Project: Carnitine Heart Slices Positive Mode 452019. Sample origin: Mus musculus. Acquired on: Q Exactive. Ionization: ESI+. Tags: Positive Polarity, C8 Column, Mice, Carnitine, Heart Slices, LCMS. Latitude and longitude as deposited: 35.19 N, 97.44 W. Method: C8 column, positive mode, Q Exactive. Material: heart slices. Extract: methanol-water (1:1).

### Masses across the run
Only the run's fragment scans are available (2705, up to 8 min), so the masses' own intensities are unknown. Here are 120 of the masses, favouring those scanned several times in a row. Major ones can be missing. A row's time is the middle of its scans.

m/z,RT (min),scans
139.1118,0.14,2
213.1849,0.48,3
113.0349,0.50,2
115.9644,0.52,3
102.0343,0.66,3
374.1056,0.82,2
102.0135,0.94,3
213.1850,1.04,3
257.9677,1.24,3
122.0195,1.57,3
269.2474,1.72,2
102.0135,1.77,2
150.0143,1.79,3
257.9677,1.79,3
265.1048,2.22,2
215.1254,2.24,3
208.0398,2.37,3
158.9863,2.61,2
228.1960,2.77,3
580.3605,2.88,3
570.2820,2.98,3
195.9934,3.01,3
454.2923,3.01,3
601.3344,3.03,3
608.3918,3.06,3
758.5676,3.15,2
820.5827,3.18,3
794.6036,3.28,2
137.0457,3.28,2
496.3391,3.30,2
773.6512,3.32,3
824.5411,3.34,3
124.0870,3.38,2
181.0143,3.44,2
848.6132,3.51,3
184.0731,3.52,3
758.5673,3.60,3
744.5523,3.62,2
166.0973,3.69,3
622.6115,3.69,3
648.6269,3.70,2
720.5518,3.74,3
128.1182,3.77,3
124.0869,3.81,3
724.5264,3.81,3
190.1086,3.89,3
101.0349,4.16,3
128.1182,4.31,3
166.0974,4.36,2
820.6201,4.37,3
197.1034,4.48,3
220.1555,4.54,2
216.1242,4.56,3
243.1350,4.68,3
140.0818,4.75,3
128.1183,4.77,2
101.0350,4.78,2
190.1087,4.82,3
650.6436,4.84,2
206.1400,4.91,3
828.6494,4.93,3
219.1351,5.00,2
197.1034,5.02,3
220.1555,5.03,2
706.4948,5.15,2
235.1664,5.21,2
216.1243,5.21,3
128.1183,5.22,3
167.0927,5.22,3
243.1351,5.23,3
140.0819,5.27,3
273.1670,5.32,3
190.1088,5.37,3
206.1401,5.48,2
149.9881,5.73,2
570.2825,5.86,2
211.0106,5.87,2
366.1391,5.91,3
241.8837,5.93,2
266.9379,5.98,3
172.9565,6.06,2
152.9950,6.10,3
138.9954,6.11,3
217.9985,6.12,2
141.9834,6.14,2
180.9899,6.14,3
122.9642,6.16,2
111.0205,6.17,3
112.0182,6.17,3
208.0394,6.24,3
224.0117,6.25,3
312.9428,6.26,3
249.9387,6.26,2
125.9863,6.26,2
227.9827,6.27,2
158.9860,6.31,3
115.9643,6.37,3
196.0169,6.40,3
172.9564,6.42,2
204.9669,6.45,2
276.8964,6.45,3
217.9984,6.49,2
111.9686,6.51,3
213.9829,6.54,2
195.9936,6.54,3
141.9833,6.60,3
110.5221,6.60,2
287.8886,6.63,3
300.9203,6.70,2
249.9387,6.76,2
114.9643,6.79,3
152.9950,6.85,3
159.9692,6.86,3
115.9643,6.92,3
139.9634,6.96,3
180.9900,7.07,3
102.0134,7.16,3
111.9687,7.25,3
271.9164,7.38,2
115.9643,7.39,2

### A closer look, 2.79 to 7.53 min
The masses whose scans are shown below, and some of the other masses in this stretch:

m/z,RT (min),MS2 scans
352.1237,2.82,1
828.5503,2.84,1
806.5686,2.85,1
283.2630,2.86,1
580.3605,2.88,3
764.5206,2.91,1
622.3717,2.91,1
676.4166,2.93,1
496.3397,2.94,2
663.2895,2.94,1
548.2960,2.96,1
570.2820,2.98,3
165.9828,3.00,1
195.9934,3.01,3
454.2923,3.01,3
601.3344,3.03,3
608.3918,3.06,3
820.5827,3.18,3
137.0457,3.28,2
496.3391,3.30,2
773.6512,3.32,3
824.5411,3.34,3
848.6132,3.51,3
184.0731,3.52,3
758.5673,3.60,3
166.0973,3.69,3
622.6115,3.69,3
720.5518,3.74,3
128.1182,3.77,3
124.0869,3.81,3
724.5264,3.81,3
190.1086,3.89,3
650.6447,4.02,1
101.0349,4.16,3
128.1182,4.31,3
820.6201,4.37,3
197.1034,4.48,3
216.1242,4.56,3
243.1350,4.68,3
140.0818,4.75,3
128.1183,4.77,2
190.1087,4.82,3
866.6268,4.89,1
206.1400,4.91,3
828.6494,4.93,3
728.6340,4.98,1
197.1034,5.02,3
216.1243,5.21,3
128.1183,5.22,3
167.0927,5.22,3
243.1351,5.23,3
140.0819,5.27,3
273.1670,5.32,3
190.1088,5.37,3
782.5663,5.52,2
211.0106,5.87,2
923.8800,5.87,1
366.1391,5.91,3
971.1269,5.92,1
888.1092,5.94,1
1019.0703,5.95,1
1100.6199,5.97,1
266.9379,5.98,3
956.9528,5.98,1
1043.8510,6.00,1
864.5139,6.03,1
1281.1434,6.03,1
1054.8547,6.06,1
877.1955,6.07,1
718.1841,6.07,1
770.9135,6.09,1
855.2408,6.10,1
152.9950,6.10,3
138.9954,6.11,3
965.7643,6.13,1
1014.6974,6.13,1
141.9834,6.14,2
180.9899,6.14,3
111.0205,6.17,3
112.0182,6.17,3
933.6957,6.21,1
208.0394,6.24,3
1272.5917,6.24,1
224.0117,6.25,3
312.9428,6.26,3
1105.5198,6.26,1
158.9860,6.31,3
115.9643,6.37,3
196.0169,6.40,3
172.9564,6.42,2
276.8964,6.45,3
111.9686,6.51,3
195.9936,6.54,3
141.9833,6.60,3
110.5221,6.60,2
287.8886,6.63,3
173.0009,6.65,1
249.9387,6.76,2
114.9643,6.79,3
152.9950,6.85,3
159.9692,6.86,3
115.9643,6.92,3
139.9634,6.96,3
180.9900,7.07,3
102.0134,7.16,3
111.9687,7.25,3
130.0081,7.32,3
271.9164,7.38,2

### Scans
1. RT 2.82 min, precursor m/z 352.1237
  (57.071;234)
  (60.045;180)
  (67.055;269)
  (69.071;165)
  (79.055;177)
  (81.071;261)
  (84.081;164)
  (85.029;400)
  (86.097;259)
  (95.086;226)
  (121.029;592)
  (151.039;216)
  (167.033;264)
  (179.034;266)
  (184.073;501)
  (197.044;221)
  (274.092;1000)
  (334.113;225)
Level 4: C13H22NO10+.

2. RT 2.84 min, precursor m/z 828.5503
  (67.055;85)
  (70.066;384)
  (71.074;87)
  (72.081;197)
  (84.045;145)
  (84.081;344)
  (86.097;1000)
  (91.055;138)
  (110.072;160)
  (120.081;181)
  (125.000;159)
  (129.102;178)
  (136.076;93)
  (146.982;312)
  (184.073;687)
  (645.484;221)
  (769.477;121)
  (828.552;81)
C46H80NNaO8P+; most likely C46H80NO8P as [M+Na]+. No structure assigned. A better scan would help confirm this.

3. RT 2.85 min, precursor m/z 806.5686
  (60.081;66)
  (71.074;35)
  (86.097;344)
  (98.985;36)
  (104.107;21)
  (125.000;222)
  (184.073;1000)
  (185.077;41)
phosphatidylcholine; PC 38:6; C46H80NO8P; [M+H]+.

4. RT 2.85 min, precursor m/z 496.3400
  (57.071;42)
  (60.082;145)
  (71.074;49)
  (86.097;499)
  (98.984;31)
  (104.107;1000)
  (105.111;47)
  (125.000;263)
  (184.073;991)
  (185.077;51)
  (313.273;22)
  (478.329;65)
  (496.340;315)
lysophosphatidylcholine; LPC 16:0; C24H50NO7P; [M+H]+.

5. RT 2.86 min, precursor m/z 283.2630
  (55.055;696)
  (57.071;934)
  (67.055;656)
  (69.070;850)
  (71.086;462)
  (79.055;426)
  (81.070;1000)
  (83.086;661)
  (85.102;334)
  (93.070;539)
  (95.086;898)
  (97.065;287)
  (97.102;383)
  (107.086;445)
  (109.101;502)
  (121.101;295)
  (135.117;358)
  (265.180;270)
[M+H]+ of C18H34O2. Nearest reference: FA 18:1; the fit is partial.

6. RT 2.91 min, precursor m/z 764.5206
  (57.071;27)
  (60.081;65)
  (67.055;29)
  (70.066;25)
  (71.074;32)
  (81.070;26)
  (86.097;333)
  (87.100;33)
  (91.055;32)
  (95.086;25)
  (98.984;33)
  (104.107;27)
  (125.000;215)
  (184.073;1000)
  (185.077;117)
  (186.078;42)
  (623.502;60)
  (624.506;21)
Best ion formula, uncertain: C43H75NO8P+. Likely class: Glycerophospholipids.

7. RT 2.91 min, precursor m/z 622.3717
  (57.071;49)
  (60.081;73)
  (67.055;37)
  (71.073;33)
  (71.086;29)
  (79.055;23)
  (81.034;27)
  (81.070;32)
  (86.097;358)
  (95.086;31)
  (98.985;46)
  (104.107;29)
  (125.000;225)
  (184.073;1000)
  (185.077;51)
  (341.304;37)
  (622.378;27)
C30H57NO10P+; most likely C30H56NO10P as [M+H]+. No structure assigned.

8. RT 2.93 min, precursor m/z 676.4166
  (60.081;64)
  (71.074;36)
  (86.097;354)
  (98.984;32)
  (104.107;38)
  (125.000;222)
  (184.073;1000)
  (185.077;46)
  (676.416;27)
Tentatively the lipid PC 26:3;O2 (C34H62NO10P, [M+H]+).

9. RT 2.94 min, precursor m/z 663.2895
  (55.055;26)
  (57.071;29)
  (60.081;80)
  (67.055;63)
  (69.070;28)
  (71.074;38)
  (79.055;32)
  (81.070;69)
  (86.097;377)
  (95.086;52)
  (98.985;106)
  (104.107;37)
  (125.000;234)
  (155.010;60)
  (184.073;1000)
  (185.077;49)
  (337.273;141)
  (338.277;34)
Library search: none. No confident formula. Small ions: 95.086 C7H11+, 86.097 C5H12N+, 81.070 C6H9+, 67.055 C5H7+, 60.081 C3H10N+.

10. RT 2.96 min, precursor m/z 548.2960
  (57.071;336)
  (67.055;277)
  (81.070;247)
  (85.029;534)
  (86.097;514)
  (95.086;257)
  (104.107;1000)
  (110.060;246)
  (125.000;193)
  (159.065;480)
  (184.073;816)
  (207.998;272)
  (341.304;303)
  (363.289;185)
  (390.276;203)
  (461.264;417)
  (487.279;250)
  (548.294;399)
Tentatively the lipid LPS 18:0 (C24H48NO9P, [M+Na]+). This ion alone may not settle the call.

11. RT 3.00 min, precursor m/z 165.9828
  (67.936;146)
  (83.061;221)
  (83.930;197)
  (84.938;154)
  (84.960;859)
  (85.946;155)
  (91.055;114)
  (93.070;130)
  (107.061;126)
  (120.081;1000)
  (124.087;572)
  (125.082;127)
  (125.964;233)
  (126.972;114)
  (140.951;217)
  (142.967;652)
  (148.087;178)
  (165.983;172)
Likely inorganic or metal-containing ion. A better scan would help confirm this.

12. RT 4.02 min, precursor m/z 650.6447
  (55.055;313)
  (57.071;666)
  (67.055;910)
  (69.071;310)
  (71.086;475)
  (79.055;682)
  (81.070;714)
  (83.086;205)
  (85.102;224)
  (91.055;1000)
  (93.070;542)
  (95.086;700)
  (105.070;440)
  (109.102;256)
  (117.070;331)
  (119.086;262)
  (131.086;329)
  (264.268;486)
Level 3: Cer 18:1;O2/24:0 | C42H83NO3 | [M+H]+.

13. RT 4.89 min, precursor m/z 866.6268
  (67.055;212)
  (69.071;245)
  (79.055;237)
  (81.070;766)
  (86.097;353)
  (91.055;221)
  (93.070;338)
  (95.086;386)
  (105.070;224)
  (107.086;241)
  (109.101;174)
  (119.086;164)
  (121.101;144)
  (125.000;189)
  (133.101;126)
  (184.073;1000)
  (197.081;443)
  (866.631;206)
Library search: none. No confident formula. Small ions: 95.086 C7H11+, 93.070 C7H9+, 86.097 C5H12N+, 81.070 C6H9+, 69.071 C5H9+.

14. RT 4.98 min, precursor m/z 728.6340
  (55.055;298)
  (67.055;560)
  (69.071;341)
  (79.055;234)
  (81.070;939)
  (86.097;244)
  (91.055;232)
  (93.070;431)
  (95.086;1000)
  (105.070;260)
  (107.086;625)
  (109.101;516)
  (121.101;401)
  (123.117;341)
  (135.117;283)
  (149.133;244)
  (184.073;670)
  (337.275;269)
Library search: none. No confident formula. Small ions: 109.101 C8H13+, 107.086 C8H11+, 95.086 C7H11+, 81.070 C6H9+, 67.055 C5H7+.

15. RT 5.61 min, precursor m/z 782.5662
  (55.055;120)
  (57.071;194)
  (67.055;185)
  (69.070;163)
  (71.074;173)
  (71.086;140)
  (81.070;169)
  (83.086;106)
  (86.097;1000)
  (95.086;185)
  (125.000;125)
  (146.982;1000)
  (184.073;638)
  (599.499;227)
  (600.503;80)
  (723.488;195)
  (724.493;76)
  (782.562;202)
C42H82NNaO8P+; most likely C42H82NO8P as [M+Na]+. No structure assigned. Likely class: Glycerophospholipids.

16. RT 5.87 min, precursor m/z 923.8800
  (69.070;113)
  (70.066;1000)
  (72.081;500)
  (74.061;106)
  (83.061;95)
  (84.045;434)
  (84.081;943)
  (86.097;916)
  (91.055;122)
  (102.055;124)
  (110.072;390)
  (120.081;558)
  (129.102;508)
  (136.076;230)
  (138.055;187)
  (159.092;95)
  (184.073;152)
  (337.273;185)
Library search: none. No confident formula. Small ions: 120.081 C8H10N+, 86.097 C5H12N+, 84.081 C5H10N+, 72.081 C4H10N+, 70.066 C4H8N+. Possible markers: 120.081 (phenylalanine immonium), 84.081 (lysine or pipecolate immonium), 70.066 (proline immonium).

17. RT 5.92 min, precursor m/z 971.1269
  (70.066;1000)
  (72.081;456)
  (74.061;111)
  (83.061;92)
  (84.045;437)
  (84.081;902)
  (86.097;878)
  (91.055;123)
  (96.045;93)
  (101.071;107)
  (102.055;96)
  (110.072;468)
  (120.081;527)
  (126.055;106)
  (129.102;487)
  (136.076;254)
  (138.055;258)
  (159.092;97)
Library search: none. No confident formula. Small ions: 120.081 C8H10N+, 110.072 C5H8N3+, 86.097 C5H12N+, 84.081 C5H10N+, 70.066 C4H8N+. Possible markers: 120.081 (phenylalanine immonium), 110.072 (histidine immonium), 84.081 (lysine or pipecolate immonium).

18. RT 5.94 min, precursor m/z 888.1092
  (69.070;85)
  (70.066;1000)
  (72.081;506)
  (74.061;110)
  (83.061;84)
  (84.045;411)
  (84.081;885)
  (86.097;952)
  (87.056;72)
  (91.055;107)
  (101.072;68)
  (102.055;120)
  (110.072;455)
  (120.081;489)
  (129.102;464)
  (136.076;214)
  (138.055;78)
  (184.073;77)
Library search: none. No confident formula. Small ions: 120.081 C8H10N+, 86.097 C5H12N+, 84.081 C5H10N+, 72.081 C4H10N+, 70.066 C4H8N+. Possible markers: 120.081 (phenylalanine immonium), 84.081 (lysine or pipecolate immonium), 70.066 (proline immonium).

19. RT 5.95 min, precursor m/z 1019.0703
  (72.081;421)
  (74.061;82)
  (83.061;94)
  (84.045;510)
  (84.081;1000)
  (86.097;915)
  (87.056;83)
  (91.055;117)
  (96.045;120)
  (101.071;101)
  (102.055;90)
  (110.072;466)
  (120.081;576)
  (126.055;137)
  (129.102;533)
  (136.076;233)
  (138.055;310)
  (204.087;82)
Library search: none. No confident formula. Small ions: 120.081 C8H10N+, 110.072 C5H8N3+, 86.097 C5H12N+, 84.081 C5H10N+, 84.045 C4H6NO+. Possible markers: 120.081 (phenylalanine immonium), 110.072 (histidine immonium), 86.097 (leucine or isoleucine immonium).

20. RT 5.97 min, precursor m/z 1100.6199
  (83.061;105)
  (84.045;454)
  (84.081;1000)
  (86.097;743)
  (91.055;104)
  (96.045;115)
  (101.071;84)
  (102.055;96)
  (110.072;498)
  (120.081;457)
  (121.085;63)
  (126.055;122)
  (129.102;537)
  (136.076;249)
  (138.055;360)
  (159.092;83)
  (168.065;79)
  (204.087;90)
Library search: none. No confident formula. Small ions: 120.081 C8H10N+, 110.072 C5H8N3+, 86.097 C5H12N+, 84.081 C5H10N+, 84.045 C4H6NO+. Possible markers: 120.081 (phenylalanine immonium), 110.072 (histidine immonium), 86.097 (leucine or isoleucine immonium).

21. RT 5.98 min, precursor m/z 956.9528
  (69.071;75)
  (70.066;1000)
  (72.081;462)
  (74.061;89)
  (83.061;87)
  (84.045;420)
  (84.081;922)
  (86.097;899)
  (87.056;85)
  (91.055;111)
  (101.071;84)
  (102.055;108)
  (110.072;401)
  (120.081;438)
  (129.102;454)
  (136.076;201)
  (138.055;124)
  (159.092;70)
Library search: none. No confident formula. Small ions: 120.081 C8H10N+, 86.097 C5H12N+, 84.081 C5H10N+, 72.081 C4H10N+, 70.066 C4H8N+. Possible markers: 120.081 (phenylalanine immonium), 84.081 (lysine or pipecolate immonium), 70.066 (proline immonium).

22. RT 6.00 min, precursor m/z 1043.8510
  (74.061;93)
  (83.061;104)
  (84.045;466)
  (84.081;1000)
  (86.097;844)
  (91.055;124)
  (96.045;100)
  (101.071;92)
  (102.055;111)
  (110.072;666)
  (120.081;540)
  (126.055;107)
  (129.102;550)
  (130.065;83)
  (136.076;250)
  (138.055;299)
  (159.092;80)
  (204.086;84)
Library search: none. No confident formula. Small ions: 120.081 C8H10N+, 110.072 C5H8N3+, 86.097 C5H12N+, 84.081 C5H10N+, 84.045 C4H6NO+. Possible markers: 120.081 (phenylalanine immonium), 110.072 (histidine immonium), 86.097 (leucine or isoleucine immonium).

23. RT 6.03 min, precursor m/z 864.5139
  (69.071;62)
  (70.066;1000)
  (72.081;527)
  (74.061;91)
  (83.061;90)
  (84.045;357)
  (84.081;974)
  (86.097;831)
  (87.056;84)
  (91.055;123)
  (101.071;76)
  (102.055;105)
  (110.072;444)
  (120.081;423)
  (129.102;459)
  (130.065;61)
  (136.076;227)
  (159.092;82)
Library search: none. No confident formula. Small ions: 110.072 C5H8N3+, 86.097 C5H12N+, 84.081 C5H10N+, 72.081 C4H10N+, 70.066 C4H8N+. Possible markers: 110.072 (histidine immonium), 84.081 (lysine or pipecolate immonium), 70.066 (proline immonium).

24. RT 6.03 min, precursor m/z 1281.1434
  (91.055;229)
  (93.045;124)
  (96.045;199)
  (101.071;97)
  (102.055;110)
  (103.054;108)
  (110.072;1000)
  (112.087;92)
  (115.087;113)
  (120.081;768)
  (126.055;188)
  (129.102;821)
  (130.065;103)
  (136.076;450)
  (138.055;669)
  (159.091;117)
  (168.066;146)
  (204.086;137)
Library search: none. No confident formula. Small ions: 120.081 C8H10N+, 110.072 C5H8N3+, 96.045 C5H6NO+, 93.045 C5H5N2+, 91.055 C7H7+. Possible markers: 120.081 (phenylalanine immonium), 110.072 (histidine immonium), 91.055 (benzyl or tropylium).

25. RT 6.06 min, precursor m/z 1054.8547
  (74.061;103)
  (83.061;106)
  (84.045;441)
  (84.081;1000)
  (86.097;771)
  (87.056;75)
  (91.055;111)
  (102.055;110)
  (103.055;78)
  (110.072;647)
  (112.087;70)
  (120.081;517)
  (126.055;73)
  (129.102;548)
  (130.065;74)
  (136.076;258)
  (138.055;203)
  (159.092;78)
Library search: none. No confident formula. Small ions: 120.081 C8H10N+, 110.072 C5H8N3+, 86.097 C5H12N+, 84.081 C5H10N+, 84.045 C4H6NO+. Possible markers: 120.081 (phenylalanine immonium), 110.072 (histidine immonium), 86.097 (leucine or isoleucine immonium).

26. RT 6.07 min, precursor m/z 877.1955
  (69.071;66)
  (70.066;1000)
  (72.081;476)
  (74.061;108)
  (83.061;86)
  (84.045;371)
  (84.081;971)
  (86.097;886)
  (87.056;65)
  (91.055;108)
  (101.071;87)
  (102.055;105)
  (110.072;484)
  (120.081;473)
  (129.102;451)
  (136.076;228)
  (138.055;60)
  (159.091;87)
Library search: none. No confident formula. Small ions: 110.072 C5H8N3+, 86.097 C5H12N+, 84.081 C5H10N+, 72.081 C4H10N+, 70.066 C4H8N+. Possible markers: 110.072 (histidine immonium), 86.097 (leucine or isoleucine immonium), 84.081 (lysine or pipecolate immonium).

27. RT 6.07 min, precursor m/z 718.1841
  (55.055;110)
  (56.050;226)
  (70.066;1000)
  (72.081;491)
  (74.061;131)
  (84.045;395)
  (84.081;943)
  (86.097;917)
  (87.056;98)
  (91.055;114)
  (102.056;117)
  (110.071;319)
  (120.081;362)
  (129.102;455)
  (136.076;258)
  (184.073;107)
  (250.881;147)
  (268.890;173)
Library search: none. No confident formula. Small ions: 86.097 C5H12N+, 84.081 C5H10N+, 84.045 C4H6NO+, 72.081 C4H10N+, 70.066 C4H8N+. Possible markers: 84.081 (lysine or pipecolate immonium), 84.045 (glutamate or glutamine fragment), 70.066 (proline immonium).

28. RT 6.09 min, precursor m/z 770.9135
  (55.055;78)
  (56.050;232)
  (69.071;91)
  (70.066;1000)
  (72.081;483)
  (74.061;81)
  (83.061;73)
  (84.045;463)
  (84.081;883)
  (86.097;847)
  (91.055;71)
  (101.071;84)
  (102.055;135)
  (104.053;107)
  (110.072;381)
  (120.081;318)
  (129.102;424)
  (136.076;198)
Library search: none. No confident formula. Small ions: 86.097 C5H12N+, 84.081 C5H10N+, 84.045 C4H6NO+, 72.081 C4H10N+, 70.066 C4H8N+. Possible markers: 84.081 (lysine or pipecolate immonium), 84.045 (glutamate or glutamine fragment), 70.066 (proline immonium).

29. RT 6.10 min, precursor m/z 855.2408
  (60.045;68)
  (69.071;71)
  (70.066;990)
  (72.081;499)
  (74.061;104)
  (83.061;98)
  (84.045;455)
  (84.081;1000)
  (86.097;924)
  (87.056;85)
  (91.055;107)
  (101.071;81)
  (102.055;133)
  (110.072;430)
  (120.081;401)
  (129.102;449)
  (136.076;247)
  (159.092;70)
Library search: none. No confident formula. Small ions: 86.097 C5H12N+, 84.081 C5H10N+, 84.045 C4H6NO+, 72.081 C4H10N+, 70.066 C4H8N+. Possible markers: 86.097 (leucine or isoleucine immonium), 84.081 (lysine or pipecolate immonium), 84.045 (glutamate or glutamine fragment).

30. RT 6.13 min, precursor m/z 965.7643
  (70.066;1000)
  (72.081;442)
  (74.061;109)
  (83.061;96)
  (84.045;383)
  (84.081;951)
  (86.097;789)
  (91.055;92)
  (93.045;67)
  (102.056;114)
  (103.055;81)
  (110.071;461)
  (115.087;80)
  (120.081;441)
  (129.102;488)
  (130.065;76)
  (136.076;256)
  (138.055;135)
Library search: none. No confident formula. Small ions: 110.071 C5H8N3+, 86.097 C5H12N+, 84.081 C5H10N+, 72.081 C4H10N+, 70.066 C4H8N+. Possible markers: 110.071 (histidine immonium), 86.097 (leucine or isoleucine immonium), 84.081 (lysine or pipecolate immonium).

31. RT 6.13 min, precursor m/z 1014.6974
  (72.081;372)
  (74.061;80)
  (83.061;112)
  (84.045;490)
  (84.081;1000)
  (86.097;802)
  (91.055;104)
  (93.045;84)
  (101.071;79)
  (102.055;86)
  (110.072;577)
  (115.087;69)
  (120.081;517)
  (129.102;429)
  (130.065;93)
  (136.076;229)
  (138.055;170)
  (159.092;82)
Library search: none. No confident formula. Small ions: 120.081 C8H10N+, 110.072 C5H8N3+, 86.097 C5H12N+, 84.081 C5H10N+, 84.045 C4H6NO+. Possible markers: 120.081 (phenylalanine immonium), 110.072 (histidine immonium), 86.097 (leucine or isoleucine immonium).

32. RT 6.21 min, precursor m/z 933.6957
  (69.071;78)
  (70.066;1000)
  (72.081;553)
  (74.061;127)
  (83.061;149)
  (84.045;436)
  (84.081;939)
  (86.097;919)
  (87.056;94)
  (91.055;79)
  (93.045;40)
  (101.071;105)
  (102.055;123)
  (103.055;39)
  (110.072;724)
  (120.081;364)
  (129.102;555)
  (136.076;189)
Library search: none. No confident formula. Small ions: 110.072 C5H8N3+, 86.097 C5H12N+, 84.081 C5H10N+, 72.081 C4H10N+, 70.066 C4H8N+. Possible markers: 110.072 (histidine immonium), 86.097 (leucine or isoleucine immonium), 84.081 (lysine or pipecolate immonium).

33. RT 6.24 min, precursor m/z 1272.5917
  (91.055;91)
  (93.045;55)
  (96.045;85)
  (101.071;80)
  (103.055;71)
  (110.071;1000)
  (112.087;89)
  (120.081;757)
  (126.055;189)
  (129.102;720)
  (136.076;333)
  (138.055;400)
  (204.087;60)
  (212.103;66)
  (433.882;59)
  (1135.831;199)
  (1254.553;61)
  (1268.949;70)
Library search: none. No confident formula. Small ions: 120.081 C8H10N+, 112.087 C5H10N3+, 110.071 C5H8N3+, 96.045 C5H6NO+, 91.055 C7H7+. Possible markers: 120.081 (phenylalanine immonium), 110.071 (histidine immonium).

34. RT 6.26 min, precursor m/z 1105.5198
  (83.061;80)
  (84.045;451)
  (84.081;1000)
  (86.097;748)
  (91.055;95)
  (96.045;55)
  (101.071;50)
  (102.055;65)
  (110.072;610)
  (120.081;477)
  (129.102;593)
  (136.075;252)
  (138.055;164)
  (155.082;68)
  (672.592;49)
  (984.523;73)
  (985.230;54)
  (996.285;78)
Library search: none. No confident formula. Small ions: 120.081 C8H10N+, 110.072 C5H8N3+, 86.097 C5H12N+, 84.081 C5H10N+, 84.045 C4H6NO+. Possible markers: 120.081 (phenylalanine immonium), 110.072 (histidine immonium), 86.097 (leucine or isoleucine immonium).

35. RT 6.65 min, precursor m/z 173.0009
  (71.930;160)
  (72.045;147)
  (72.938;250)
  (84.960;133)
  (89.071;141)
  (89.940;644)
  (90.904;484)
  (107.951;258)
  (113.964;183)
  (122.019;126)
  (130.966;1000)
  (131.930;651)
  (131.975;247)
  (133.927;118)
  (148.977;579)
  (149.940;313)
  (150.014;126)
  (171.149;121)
Likely inorganic or metal-containing ion.

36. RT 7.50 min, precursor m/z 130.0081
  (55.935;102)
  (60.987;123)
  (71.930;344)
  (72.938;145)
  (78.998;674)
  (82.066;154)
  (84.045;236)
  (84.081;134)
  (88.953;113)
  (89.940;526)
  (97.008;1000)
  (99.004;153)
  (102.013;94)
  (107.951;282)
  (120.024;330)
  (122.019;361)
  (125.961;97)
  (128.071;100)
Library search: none. No confident formula.

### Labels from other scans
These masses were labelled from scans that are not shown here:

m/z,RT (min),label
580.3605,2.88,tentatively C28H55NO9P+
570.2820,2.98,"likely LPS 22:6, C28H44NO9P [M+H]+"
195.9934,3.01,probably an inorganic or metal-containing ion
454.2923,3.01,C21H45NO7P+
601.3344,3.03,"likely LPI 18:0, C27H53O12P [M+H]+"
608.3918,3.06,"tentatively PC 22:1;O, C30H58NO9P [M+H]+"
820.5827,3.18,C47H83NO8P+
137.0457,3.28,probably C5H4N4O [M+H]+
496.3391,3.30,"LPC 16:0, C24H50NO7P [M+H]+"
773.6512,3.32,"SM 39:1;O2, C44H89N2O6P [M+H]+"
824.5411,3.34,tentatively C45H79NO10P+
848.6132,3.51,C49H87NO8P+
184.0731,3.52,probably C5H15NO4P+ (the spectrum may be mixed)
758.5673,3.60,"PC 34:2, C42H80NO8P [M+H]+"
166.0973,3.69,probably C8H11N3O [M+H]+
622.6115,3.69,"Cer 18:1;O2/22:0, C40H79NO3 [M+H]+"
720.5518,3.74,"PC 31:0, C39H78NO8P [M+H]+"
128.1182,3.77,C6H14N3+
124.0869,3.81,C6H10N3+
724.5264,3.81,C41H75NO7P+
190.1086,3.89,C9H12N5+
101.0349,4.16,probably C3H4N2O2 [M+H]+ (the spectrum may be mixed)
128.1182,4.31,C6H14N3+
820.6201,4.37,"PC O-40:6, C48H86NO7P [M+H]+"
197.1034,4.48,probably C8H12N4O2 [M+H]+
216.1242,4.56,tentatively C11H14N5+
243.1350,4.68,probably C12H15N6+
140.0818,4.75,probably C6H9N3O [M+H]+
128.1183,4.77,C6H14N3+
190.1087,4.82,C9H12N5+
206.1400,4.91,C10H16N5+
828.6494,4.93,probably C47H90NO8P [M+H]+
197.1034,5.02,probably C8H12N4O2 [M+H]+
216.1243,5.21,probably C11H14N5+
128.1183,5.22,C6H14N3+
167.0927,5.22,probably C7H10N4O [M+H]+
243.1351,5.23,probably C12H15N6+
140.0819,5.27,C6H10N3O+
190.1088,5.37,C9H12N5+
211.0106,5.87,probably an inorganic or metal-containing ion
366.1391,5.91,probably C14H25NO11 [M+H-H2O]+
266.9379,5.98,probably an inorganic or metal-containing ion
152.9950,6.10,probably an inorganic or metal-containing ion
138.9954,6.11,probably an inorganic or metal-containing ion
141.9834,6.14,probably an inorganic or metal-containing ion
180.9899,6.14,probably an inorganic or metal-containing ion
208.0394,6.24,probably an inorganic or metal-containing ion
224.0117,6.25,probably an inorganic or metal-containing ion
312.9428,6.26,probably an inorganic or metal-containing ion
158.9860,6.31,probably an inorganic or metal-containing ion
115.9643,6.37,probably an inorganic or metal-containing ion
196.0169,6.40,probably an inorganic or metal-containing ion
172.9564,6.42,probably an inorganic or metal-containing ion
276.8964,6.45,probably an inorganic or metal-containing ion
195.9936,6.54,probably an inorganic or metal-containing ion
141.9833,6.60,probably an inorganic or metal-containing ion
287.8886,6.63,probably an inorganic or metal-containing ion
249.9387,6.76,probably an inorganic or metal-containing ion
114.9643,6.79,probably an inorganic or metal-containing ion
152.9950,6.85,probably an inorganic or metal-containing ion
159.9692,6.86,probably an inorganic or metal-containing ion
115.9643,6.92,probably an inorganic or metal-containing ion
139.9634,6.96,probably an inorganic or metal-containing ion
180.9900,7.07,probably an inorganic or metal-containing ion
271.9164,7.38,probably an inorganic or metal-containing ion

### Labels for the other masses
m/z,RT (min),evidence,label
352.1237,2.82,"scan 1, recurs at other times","C13H22NO10+ (perhaps background, or a peak's tail)"
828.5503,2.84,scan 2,probably C46H80NO8P [M+Na]+
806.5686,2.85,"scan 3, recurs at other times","PC 38:6, C46H80NO8P [M+H]+ (perhaps background, or a peak's tail)"
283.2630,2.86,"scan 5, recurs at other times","tentatively FA 18:1 or an isomer, C18H34O2 [M+H]+ (perhaps background, or a peak's tail)"
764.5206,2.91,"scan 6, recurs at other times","tentatively C43H75NO8P+ (perhaps background, or a peak's tail)"
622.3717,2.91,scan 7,probably C30H56NO10P [M+H]+
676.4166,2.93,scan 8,"tentatively PC 26:3;O2, C34H62NO10P [M+H]+"
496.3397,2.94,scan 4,"LPC 16:0, C24H50NO7P [M+H]+"
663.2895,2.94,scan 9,unlabelled
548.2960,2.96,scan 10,"tentatively LPS 18:0, C24H48NO9P [M+Na]+"
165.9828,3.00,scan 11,probably an inorganic or metal-containing ion
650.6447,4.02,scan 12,"Cer 18:1;O2/24:0, C42H83NO3 [M+H]+"
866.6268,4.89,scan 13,unlabelled
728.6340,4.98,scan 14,unlabelled
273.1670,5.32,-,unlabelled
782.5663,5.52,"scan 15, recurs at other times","probably C42H82NO8P [M+Na]+ (perhaps background, or a peak's tail)"
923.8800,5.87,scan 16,unlabelled
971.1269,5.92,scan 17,unlabelled
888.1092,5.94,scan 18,unlabelled
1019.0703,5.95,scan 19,unlabelled
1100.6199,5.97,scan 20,unlabelled
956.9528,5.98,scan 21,unlabelled
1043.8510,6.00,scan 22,unlabelled
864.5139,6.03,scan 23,unlabelled
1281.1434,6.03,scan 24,unlabelled
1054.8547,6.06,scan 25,unlabelled
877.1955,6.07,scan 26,unlabelled
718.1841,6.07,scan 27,unlabelled
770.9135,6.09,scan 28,unlabelled
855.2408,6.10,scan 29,unlabelled
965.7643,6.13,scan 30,unlabelled
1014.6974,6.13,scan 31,unlabelled
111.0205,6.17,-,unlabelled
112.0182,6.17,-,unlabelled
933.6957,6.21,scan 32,unlabelled
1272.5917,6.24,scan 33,unlabelled
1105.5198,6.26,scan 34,unlabelled
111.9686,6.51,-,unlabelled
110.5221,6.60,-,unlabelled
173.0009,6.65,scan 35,probably an inorganic or metal-containing ion
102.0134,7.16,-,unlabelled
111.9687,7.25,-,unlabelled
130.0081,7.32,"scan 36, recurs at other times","unlabelled (perhaps background, or a peak's tail)"